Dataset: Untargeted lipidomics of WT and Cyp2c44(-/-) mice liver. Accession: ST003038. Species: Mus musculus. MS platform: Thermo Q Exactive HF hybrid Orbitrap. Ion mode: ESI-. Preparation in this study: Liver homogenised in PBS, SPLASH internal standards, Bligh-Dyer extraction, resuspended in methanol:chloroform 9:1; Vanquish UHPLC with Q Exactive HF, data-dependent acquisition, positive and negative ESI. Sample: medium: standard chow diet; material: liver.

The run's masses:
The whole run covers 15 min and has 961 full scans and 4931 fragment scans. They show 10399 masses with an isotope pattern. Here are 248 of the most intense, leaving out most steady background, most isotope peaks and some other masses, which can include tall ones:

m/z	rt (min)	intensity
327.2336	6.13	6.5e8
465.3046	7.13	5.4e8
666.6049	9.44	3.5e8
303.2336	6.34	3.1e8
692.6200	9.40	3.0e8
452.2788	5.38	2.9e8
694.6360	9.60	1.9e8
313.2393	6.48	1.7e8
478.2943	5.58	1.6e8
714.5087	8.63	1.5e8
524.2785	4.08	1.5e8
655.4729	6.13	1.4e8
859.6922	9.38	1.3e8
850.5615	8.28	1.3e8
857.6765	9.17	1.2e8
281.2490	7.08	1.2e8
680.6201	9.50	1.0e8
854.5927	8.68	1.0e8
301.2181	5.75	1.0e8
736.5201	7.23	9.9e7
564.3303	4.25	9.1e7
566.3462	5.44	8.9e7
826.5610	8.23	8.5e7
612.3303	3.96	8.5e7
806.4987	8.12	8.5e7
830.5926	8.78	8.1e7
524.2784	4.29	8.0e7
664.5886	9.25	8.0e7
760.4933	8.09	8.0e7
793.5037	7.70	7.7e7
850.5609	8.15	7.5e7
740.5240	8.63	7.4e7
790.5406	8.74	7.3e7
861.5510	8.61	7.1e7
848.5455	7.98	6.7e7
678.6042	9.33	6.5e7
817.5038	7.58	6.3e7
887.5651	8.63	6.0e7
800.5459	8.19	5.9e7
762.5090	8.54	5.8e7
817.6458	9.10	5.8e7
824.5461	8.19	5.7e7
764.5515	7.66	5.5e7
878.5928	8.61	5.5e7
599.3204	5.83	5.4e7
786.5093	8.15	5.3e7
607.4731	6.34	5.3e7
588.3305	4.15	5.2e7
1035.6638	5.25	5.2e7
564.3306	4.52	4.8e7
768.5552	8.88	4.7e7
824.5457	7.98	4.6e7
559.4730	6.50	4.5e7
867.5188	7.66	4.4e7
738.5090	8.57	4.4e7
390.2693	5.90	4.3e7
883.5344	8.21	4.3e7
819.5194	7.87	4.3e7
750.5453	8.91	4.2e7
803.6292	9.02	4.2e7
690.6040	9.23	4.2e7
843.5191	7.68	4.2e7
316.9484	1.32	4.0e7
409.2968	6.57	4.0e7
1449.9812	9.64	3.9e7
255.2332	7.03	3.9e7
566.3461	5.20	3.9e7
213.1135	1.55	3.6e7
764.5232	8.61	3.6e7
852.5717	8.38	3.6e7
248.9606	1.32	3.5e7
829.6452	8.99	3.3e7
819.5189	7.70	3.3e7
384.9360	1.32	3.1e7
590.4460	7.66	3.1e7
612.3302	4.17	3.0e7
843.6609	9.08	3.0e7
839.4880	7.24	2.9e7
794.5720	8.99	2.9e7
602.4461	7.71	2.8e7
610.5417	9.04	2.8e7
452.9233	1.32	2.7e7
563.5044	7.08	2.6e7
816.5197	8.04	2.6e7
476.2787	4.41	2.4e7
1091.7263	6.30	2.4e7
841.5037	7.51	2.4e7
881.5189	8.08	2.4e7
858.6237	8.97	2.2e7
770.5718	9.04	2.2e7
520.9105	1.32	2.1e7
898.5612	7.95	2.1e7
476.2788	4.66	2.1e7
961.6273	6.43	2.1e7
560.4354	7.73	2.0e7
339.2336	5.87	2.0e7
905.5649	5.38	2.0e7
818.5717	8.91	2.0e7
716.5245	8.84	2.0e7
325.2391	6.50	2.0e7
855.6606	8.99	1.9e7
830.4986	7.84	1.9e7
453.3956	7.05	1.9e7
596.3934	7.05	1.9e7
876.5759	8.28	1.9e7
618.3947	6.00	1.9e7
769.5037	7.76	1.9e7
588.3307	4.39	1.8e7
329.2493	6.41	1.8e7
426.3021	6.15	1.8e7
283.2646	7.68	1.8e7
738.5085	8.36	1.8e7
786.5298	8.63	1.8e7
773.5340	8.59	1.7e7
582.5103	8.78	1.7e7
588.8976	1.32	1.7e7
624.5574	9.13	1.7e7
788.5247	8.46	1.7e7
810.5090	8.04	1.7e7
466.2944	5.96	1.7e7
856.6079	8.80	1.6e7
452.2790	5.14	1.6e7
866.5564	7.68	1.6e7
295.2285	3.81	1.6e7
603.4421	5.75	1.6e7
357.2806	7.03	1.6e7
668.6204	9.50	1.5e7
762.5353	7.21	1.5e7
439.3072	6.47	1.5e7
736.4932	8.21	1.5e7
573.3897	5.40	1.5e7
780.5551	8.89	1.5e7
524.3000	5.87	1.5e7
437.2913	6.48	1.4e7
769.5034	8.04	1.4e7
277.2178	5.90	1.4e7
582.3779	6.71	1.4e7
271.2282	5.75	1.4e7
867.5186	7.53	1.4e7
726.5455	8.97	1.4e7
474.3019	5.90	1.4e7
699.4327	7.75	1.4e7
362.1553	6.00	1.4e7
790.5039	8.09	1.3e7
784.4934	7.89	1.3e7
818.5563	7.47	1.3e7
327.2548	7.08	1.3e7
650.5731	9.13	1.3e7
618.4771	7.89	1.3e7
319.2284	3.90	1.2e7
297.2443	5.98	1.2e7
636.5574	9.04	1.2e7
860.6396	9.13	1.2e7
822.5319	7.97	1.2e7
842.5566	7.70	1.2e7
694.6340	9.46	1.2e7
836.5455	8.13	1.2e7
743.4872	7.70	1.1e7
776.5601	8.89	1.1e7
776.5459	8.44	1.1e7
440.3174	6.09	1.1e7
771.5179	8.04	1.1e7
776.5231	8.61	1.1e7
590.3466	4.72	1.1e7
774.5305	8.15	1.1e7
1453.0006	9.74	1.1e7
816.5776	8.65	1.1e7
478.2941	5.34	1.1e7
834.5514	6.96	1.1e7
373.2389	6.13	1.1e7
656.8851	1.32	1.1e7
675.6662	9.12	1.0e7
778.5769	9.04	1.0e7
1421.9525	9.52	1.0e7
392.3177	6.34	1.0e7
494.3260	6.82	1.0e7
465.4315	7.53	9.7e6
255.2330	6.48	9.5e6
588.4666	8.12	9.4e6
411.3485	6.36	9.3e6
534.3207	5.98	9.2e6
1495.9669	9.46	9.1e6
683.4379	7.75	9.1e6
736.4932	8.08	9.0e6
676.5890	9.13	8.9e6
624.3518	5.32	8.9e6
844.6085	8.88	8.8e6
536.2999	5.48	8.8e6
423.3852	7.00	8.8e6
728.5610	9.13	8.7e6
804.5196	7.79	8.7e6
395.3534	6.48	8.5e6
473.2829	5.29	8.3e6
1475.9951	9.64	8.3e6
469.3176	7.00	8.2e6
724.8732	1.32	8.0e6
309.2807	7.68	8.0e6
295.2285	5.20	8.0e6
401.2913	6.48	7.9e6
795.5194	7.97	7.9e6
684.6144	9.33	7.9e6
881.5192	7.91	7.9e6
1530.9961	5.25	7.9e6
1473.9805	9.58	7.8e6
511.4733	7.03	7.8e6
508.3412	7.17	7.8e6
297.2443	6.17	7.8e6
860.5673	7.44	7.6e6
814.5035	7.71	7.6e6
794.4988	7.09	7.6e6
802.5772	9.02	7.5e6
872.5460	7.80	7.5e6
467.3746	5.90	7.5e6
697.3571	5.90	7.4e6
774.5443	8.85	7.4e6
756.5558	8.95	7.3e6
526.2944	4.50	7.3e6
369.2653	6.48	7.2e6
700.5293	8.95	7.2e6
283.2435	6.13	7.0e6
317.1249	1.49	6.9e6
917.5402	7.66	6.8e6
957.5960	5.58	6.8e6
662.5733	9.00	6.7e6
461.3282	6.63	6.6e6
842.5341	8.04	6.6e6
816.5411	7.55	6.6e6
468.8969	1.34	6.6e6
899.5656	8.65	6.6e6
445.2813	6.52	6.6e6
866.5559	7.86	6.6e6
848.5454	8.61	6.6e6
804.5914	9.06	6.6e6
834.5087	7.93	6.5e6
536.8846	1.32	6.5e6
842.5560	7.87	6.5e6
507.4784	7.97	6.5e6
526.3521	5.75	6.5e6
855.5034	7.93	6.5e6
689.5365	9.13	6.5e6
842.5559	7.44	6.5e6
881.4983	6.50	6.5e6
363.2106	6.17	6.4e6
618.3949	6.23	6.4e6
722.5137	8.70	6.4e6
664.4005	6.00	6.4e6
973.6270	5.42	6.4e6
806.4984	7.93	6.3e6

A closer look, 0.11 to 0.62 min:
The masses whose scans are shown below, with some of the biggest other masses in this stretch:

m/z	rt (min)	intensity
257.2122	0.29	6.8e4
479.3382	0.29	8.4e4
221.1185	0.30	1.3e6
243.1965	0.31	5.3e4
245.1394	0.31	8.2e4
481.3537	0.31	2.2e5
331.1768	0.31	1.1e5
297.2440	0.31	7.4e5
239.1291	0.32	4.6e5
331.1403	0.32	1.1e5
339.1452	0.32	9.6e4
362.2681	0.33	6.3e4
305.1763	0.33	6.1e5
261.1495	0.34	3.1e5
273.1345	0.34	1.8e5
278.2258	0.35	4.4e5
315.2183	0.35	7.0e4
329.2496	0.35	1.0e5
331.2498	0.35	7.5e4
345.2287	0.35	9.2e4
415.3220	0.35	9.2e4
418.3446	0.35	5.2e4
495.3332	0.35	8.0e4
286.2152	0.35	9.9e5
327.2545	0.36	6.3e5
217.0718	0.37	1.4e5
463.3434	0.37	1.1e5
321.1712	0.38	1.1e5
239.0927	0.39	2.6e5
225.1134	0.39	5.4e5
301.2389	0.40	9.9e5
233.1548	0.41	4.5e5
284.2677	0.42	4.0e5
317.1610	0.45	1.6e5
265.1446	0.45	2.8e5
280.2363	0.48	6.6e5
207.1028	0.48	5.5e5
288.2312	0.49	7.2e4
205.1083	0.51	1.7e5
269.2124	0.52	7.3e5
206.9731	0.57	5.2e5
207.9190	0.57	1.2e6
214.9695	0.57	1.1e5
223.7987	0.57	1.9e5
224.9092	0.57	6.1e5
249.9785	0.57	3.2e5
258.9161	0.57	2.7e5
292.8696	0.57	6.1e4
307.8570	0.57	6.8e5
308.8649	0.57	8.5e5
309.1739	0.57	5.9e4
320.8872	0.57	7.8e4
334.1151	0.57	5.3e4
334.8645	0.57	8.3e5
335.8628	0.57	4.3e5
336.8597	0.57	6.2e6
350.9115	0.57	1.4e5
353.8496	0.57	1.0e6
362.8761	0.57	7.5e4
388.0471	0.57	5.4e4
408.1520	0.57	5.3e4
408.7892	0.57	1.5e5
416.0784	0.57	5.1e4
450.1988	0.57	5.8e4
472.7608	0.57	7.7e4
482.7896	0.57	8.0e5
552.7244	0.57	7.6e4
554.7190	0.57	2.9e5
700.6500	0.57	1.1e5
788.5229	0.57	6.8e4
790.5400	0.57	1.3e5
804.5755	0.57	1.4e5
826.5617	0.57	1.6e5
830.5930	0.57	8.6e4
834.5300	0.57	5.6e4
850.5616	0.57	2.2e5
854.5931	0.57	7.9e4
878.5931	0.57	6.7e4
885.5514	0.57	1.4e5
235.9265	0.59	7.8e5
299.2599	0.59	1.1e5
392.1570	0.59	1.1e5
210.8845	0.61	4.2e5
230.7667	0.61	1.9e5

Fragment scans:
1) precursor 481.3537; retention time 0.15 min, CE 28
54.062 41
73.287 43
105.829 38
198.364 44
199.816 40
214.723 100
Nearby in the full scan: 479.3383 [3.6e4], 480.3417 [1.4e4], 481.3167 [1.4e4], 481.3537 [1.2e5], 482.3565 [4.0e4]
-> Ion formula probably C28H49O6-. This ion alone may not settle the call. Some main peaks are unassigned, so the spectrum may be mixed.

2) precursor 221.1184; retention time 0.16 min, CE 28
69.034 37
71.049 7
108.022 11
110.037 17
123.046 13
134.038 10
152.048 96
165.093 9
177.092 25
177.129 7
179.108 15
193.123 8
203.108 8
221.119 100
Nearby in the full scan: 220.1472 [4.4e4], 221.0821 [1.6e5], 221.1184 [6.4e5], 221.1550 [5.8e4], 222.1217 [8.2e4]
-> The ion is C13H17O3-. Confidence 1.00.
Peaks:
- 69.034 C4H5O-
- 71.049 C4H7O-
- 108.022 C6H4O2-•
- 110.037 C6H6O2-•
- 123.046 C7H7O2-
- 152.048 C8H8O3-•
- 165.093 C10H13O2-
- 177.092 C11H13O2-
- 177.129 C12H17O-
- 179.108 C11H15O2-
- 193.123 C12H17O2-
- 203.108 C13H15O2-
- 221.119 C13H17O3- precursor

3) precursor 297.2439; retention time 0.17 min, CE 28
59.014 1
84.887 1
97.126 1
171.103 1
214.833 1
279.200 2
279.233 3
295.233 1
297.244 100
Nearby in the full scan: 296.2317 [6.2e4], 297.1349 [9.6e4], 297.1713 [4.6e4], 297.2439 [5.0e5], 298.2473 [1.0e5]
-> The ion is C18H33O3-. Confidence 1.00.
Peaks:
- 59.014 C2H3O2-
- 171.103 C9H15O3-
- 279.233 C18H31O2-
- 297.244 C18H33O3- precursor

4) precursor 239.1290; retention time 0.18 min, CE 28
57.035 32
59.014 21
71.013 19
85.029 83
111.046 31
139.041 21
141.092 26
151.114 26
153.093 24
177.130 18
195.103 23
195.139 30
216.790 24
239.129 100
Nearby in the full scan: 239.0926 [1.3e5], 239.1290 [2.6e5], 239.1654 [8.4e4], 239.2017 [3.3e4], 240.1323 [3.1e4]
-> The ion is C13H19O4-. Confidence 1.00.
Peaks:
- 57.035 C3H5O-
- 59.014 C2H3O2-
- 71.013 C3H3O2-
- 85.029 C4H5O2-
- 111.046 C6H7O2-
- 139.041 C7H7O3-
- 141.092 C8H13O2-
- 151.114 C10H15O-
- 153.093 C9H13O2-
- 177.130 C12H17O-
- 195.103 C11H15O3-
- 195.139 C12H19O2-
- 239.129 C13H19O4- precursor

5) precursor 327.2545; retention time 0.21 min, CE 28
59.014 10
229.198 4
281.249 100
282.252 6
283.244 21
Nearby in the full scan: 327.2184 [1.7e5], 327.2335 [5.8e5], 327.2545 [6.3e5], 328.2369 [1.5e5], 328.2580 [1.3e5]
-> The ion is C19H35O4-. Confidence 1.00. Class: Fatty Acyls.
Peaks:
- 59.014 C2H3O2-
- 281.249 C18H33O2-

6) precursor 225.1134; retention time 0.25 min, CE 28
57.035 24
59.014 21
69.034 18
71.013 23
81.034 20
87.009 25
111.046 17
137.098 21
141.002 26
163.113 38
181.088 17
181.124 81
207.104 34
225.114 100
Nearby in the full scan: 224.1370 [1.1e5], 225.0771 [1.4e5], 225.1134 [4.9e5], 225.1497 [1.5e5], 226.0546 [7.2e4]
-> The ion is C12H17O4-. Confidence 1.00.
Peaks:
- 57.035 C3H5O-
- 59.014 C2H3O2-
- 69.034 C4H5O-
- 71.013 C3H3O2-
- 81.034 C5H5O-
- 87.009 C3H3O3-
- 111.046 C6H7O2-
- 137.098 C9H13O-
- 163.113 C11H15O-
- 181.088 C10H13O3-
- 181.124 C11H17O2-
- 207.104 C12H15O3-
- 225.114 C12H17O4- precursor

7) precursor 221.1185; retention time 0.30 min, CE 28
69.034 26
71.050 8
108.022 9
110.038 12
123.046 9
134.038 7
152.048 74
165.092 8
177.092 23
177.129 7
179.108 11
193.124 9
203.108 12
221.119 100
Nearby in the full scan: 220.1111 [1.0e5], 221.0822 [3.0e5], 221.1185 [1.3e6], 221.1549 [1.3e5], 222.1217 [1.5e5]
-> The ion is C13H17O3-. Confidence 1.00.
Peaks:
- 69.034 C4H5O-
- 71.050 C4H7O-
- 108.022 C6H4O2-•
- 110.038 C6H6O2-•
- 123.046 C7H7O2-
- 152.048 C8H8O3-•
- 165.092 C10H13O2-
- 177.092 C11H13O2-
- 177.129 C12H17O-
- 179.108 C11H15O2-
- 193.124 C12H17O2-
- 203.108 C13H15O2-
- 221.119 C13H17O3- precursor

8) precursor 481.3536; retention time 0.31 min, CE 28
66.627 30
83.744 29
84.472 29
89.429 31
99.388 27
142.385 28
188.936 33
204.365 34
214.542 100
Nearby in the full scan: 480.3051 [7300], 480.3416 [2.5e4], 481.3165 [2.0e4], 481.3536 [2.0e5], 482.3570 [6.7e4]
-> Ion formula probably C28H49O6-. This ion alone may not settle the call. Some main peaks are unassigned, so the spectrum may be mixed.

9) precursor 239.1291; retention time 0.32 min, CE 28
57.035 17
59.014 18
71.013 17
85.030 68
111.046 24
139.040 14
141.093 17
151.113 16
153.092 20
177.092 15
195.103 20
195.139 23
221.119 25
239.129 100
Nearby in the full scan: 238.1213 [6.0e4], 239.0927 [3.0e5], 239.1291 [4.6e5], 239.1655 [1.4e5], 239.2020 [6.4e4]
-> The ion is C13H19O4-. Confidence 1.00.
Peaks:
- 57.035 C3H5O-
- 59.014 C2H3O2-
- 71.013 C3H3O2-
- 85.030 C4H5O2-
- 111.046 C6H7O2-
- 139.040 C7H7O3-
- 141.093 C8H13O2-
- 151.113 C10H15O-
- 153.092 C9H13O2-
- 177.092 C11H13O2-
- 195.103 C11H15O3-
- 195.139 C12H19O2-
- 221.119 C13H17O3-
- 239.129 C13H19O4- precursor

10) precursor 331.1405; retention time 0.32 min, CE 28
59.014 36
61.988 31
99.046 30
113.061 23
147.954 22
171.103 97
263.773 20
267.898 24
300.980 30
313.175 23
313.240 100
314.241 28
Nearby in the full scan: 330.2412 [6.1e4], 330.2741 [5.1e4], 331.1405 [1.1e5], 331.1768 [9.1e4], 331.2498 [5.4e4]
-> Low-mass fragments fit 171.103 C9H15O3-, 113.061 C6H9O2-, 99.046 C5H7O2-, 59.014 C2H3O2-. The spectrum may be mixed.

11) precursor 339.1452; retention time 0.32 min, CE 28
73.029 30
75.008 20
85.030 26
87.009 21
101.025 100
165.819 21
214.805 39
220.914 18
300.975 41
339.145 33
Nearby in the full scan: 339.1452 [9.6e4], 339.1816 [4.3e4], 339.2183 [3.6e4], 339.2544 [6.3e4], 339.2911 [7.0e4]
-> Ion formula probably C17H23O7-. The spectrum may be mixed.

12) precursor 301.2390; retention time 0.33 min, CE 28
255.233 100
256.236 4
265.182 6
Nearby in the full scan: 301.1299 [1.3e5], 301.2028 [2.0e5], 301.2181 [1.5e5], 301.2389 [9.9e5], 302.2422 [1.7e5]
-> The ion is C17H33O4-. Confidence 1.00.
Peaks:
- 255.233 C16H31O2-

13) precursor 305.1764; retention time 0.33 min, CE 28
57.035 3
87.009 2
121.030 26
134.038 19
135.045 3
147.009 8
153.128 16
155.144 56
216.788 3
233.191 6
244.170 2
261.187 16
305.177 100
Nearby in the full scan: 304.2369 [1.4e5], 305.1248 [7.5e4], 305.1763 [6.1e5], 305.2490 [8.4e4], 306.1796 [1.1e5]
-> [M-H]- of C18H26O4. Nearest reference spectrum Decyl hydrogen phthalate, c1ccc(C(=O)OCCCCCCCCCC)c(C(=O)O)c1; the fit is partial, so an isomer is as likely. Chain, branch and double-bond positions are not determined.
Peaks:
- 121.030 C7H5O2-
- 134.038 C8H6O2-•
- 135.045 C8H7O2-
- 153.128 C10H17O-
- 155.144 C10H19O-
- 305.177 C18H25O4- precursor

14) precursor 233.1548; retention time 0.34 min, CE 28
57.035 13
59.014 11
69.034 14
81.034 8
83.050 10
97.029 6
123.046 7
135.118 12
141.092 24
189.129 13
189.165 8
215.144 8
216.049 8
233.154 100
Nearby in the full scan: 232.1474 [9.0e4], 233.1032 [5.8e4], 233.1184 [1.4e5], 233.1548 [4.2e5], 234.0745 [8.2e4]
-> The ion is C15H21O2-. Confidence 0.99.
Peaks:
- 57.035 C3H5O-
- 59.014 C2H3O2-
- 81.034 C5H5O-
- 83.050 C5H7O-
- 97.029 C5H5O2-
- 123.046 C7H7O2-
- 135.118 C10H15-
- 141.092 C8H13O2-
- 189.129 C13H17O-
- 189.165 C14H21-
- 215.144 C15H19O-
- 233.154 C15H21O2- precursor

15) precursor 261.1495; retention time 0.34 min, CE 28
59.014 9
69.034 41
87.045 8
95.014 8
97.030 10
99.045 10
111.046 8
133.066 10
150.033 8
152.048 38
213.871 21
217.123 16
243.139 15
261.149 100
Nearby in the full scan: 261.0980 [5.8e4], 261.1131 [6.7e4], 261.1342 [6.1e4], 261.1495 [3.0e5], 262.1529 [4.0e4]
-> Ion formula probably C16H21O3-. This scan alone may not settle the call. Confidence 0.77.
Peaks:
- 59.014 C2H3O2-
- 69.034 C4H5O-
- 87.045 C4H7O2-
- 95.014 C5H3O2-
- 97.030 C5H5O2-
- 99.045 C5H7O2-
- 111.046 C6H7O2-
- 133.066 C9H9O-
- 150.033 C8H6O3-•
- 152.048 C8H8O3-•
- 217.123 C14H17O2-
- 243.139 C16H19O2-
- 261.149 C16H21O3- precursor

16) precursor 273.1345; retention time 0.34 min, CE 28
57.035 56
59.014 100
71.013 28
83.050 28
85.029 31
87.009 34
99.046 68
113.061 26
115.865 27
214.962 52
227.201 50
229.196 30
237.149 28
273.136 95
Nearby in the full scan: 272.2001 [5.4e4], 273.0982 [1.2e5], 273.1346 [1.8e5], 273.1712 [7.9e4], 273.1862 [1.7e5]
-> The ion is C13H21O6-. Confidence 0.93.
Peaks:
- 57.035 C3H5O-
- 59.014 C2H3O2-
- 71.013 C3H3O2-
- 83.050 C5H7O-
- 85.029 C4H5O2-
- 87.009 C3H3O3-
- 99.046 C5H7O2-
- 113.061 C6H9O2-
- 273.136 C13H21O6- precursor

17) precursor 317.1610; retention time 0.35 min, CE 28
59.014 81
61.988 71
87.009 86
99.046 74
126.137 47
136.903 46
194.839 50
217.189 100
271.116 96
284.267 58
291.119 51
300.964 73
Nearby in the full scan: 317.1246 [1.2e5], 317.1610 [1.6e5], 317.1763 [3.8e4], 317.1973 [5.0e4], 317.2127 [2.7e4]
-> Ion formula probably C15H25O7-. This scan alone may not settle the call. The spectrum may be mixed.

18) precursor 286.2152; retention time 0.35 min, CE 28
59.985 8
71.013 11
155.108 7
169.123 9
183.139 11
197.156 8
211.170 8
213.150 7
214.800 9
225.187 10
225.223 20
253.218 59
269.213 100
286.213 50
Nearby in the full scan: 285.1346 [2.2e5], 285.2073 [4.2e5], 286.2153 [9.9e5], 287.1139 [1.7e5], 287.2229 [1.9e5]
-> Probably not a sample metabolite as such: magnesium adduct ion, MgC18H30O-. Confidence 0.59.

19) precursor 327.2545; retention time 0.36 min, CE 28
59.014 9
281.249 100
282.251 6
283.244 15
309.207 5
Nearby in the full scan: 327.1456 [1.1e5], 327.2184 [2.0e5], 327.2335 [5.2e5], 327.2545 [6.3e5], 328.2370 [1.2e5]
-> The ion is C19H35O4-. Confidence 1.00. Class: Fatty Acyls.
Peaks:
- 59.014 C2H3O2-
- 281.249 C18H33O2-

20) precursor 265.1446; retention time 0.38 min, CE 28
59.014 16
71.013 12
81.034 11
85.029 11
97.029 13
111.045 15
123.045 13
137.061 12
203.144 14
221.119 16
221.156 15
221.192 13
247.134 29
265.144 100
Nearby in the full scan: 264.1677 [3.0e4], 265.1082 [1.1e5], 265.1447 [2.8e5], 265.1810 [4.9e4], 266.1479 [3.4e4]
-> The ion is C15H21O4-. Confidence 0.93.
Peaks:
- 59.014 C2H3O2-
- 71.013 C3H3O2-
- 81.034 C5H5O-
- 85.029 C4H5O2-
- 97.029 C5H5O2-
- 111.045 C6H7O2-
- 123.045 C7H7O2-
- 137.061 C8H9O2-
- 203.144 C14H19O-
- 221.119 C13H17O3-
- 221.156 C14H21O2-
- 247.134 C15H19O3-
- 265.144 C15H21O4- precursor

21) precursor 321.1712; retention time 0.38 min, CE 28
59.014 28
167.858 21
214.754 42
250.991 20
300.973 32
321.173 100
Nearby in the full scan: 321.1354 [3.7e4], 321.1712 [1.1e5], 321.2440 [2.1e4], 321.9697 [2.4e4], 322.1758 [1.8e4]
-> The ion is C18H25O5-. This scan alone may not settle the call.

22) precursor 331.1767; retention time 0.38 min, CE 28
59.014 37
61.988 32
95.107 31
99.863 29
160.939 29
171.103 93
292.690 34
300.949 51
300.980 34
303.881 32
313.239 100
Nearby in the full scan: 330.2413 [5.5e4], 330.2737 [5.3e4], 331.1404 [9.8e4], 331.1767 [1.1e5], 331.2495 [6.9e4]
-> Ion formula probably C16H27O7-. Some main peaks are unassigned, so the spectrum may be mixed. The spectrum may be mixed.

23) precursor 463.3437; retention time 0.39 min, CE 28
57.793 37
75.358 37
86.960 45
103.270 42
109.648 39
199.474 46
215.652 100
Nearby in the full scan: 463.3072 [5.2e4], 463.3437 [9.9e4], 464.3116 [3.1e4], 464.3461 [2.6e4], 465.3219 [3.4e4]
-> Ion formula probably C28H47O5-. This scan alone may not settle the call. Some main peaks are unassigned, so the spectrum may be mixed.

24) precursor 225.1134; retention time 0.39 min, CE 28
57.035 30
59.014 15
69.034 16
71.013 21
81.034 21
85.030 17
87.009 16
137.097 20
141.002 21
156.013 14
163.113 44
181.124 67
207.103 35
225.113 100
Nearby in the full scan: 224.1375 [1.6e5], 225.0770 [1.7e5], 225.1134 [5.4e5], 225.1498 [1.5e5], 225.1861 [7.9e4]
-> The ion is C12H17O4-. Confidence 1.00.
Peaks:
- 57.035 C3H5O-
- 59.014 C2H3O2-
- 71.013 C3H3O2-
- 81.034 C5H5O-
- 85.030 C4H5O2-
- 87.009 C3H3O3-
- 137.097 C9H13O-
- 163.113 C11H15O-
- 181.124 C11H17O2-
- 207.103 C12H15O3-
- 225.113 C12H17O4- precursor

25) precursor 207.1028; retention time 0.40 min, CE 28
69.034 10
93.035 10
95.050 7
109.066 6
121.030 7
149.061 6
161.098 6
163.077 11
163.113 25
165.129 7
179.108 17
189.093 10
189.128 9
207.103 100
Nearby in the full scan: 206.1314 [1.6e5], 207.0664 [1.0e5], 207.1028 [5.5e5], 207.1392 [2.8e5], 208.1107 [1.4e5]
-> The ion is C12H15O3-. Confidence 1.00.
Peaks:
- 69.034 C4H5O-
- 93.035 C6H5O-
- 95.050 C6H7O-
- 109.066 C7H9O-
- 121.030 C7H5O2-
- 149.061 C9H9O2-
- 161.098 C11H13O-
- 163.077 C10H11O2-
- 163.113 C11H15O-
- 179.108 C11H15O2-
- 189.093 C12H13O2-
- 207.103 C12H15O3- precursor

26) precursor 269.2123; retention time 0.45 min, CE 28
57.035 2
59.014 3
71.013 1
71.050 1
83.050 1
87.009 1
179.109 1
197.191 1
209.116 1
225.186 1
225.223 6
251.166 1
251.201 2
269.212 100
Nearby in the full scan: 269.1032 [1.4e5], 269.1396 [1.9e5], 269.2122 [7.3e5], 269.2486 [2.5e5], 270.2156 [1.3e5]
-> The ion is C16H29O3-. Confidence 1.00. Class: Fatty Acyls.
Peaks:
- 57.035 C3H5O-
- 59.014 C2H3O2-
- 71.013 C3H3O2-
- 71.050 C4H7O-
- 83.050 C5H7O-
- 87.009 C3H3O3-
- 197.191 C13H25O-
- 225.186 C14H25O2-
- 225.223 C15H29O-
- 269.212 C16H29O3- precursor

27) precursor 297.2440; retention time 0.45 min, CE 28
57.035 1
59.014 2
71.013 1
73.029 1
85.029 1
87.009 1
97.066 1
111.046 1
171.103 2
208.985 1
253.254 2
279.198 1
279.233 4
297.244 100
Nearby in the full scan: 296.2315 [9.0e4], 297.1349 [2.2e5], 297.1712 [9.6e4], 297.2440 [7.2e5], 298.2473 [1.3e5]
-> The ion is C18H33O3-. Confidence 1.00.
Peaks:
- 57.035 C3H5O-
- 59.014 C2H3O2-
- 71.013 C3H3O2-
- 73.029 C3H5O2-
- 85.029 C4H5O2-
- 87.009 C3H3O3-
- 97.066 C6H9O-
- 111.046 C6H7O2-
- 171.103 C9H15O3-
- 253.254 C17H33O-
- 279.233 C18H31O2-
- 297.244 C18H33O3- precursor

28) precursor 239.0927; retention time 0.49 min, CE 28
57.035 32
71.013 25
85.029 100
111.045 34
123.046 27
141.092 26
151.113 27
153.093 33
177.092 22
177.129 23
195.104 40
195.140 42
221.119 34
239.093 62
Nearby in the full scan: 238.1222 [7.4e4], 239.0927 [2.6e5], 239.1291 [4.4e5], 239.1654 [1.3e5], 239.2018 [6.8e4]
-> Ion C12H15O5-, likely [M-H]- of C12H16O5; structure open. Confidence 0.94.
Peaks:
- 57.035 C3H5O-
- 71.013 C3H3O2-
- 85.029 C4H5O2-
- 111.045 C6H7O2-
- 123.046 C7H7O2-
- 141.092 C8H13O2-
- 151.113 C10H15O-
- 153.093 C9H13O2-
- 177.092 C11H13O2-
- 195.104 C11H15O3-
- 239.093 C12H15O5- precursor

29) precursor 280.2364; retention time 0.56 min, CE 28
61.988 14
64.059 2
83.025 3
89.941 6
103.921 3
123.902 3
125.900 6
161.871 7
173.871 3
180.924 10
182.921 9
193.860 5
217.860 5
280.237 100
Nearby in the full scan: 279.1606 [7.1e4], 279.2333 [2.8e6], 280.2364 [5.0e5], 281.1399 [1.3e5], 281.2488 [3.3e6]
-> Ion formula probably C18H31O2-. The selected precursor is its M+1 isotope peak.

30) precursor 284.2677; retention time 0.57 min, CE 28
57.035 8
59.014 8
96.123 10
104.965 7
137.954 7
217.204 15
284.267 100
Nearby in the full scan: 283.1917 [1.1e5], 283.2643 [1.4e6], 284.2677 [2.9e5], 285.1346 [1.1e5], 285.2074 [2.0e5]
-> Ion formula probably C18H35O2-. The selected precursor is its M+1 isotope peak.

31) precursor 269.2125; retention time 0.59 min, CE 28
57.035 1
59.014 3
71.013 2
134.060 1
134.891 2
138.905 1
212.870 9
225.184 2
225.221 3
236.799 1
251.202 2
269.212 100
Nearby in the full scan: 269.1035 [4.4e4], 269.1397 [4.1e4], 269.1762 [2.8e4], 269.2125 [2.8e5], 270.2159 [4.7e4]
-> Ion formula probably C16H29O3-.

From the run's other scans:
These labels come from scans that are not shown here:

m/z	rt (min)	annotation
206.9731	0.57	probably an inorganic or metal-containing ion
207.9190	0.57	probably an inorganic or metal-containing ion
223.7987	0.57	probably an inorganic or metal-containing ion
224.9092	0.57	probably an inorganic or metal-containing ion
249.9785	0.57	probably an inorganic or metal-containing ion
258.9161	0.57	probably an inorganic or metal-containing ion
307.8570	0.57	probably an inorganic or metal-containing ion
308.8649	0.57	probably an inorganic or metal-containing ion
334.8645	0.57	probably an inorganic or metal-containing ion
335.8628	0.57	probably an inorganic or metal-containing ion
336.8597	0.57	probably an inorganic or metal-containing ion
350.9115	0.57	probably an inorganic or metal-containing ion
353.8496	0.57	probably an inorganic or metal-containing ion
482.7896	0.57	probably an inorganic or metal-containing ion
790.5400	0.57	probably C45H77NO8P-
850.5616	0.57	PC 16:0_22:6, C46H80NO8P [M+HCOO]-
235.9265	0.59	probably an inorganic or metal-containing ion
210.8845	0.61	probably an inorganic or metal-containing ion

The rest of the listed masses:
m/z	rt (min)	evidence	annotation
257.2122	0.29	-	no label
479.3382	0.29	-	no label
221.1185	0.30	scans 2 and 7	C13H17O3-
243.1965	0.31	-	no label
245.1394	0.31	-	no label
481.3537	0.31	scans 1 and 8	tentatively C28H49O6- (the spectrum may be mixed)
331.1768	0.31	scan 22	tentatively C16H27O7- (the spectrum may be mixed)
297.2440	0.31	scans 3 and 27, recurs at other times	C18H33O3- (perhaps background, or a peak's tail)
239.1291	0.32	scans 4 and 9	C13H19O4-
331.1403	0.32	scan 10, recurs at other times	no label (perhaps background, or a peak's tail)
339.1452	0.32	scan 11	tentatively C17H23O7- (the spectrum may be mixed)
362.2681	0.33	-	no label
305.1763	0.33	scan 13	tentatively Decyl hydrogen phthalate or an isomer, C18H26O4 [M-H]-, usually a lab contaminant
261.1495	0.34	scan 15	tentatively C16H21O3-
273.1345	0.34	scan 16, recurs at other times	C13H21O6- (perhaps background, or a peak's tail)
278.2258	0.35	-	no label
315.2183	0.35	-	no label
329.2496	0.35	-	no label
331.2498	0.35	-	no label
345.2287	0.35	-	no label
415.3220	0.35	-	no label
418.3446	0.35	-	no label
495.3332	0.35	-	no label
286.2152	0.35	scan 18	probably a magnesium adduct ion
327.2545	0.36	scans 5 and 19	C19H35O4-
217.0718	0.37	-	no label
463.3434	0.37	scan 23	tentatively C28H47O5- (the spectrum may be mixed)
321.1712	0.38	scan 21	probably C18H25O5-
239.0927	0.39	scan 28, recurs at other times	probably C12H16O5 [M-H]- (perhaps background, or a peak's tail)
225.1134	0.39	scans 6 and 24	C12H17O4-
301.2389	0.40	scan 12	C17H33O4-
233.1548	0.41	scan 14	C15H21O2-
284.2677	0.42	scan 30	perhaps an isotope peak of C18H35O2-
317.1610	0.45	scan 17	tentatively C15H25O7- (the spectrum may be mixed)
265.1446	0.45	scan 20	C15H21O4-
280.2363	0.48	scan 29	perhaps an isotope peak of C18H31O2-
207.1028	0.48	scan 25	C12H15O3-
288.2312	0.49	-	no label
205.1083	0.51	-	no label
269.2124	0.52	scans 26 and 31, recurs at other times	C16H29O3- (perhaps background, or a peak's tail)
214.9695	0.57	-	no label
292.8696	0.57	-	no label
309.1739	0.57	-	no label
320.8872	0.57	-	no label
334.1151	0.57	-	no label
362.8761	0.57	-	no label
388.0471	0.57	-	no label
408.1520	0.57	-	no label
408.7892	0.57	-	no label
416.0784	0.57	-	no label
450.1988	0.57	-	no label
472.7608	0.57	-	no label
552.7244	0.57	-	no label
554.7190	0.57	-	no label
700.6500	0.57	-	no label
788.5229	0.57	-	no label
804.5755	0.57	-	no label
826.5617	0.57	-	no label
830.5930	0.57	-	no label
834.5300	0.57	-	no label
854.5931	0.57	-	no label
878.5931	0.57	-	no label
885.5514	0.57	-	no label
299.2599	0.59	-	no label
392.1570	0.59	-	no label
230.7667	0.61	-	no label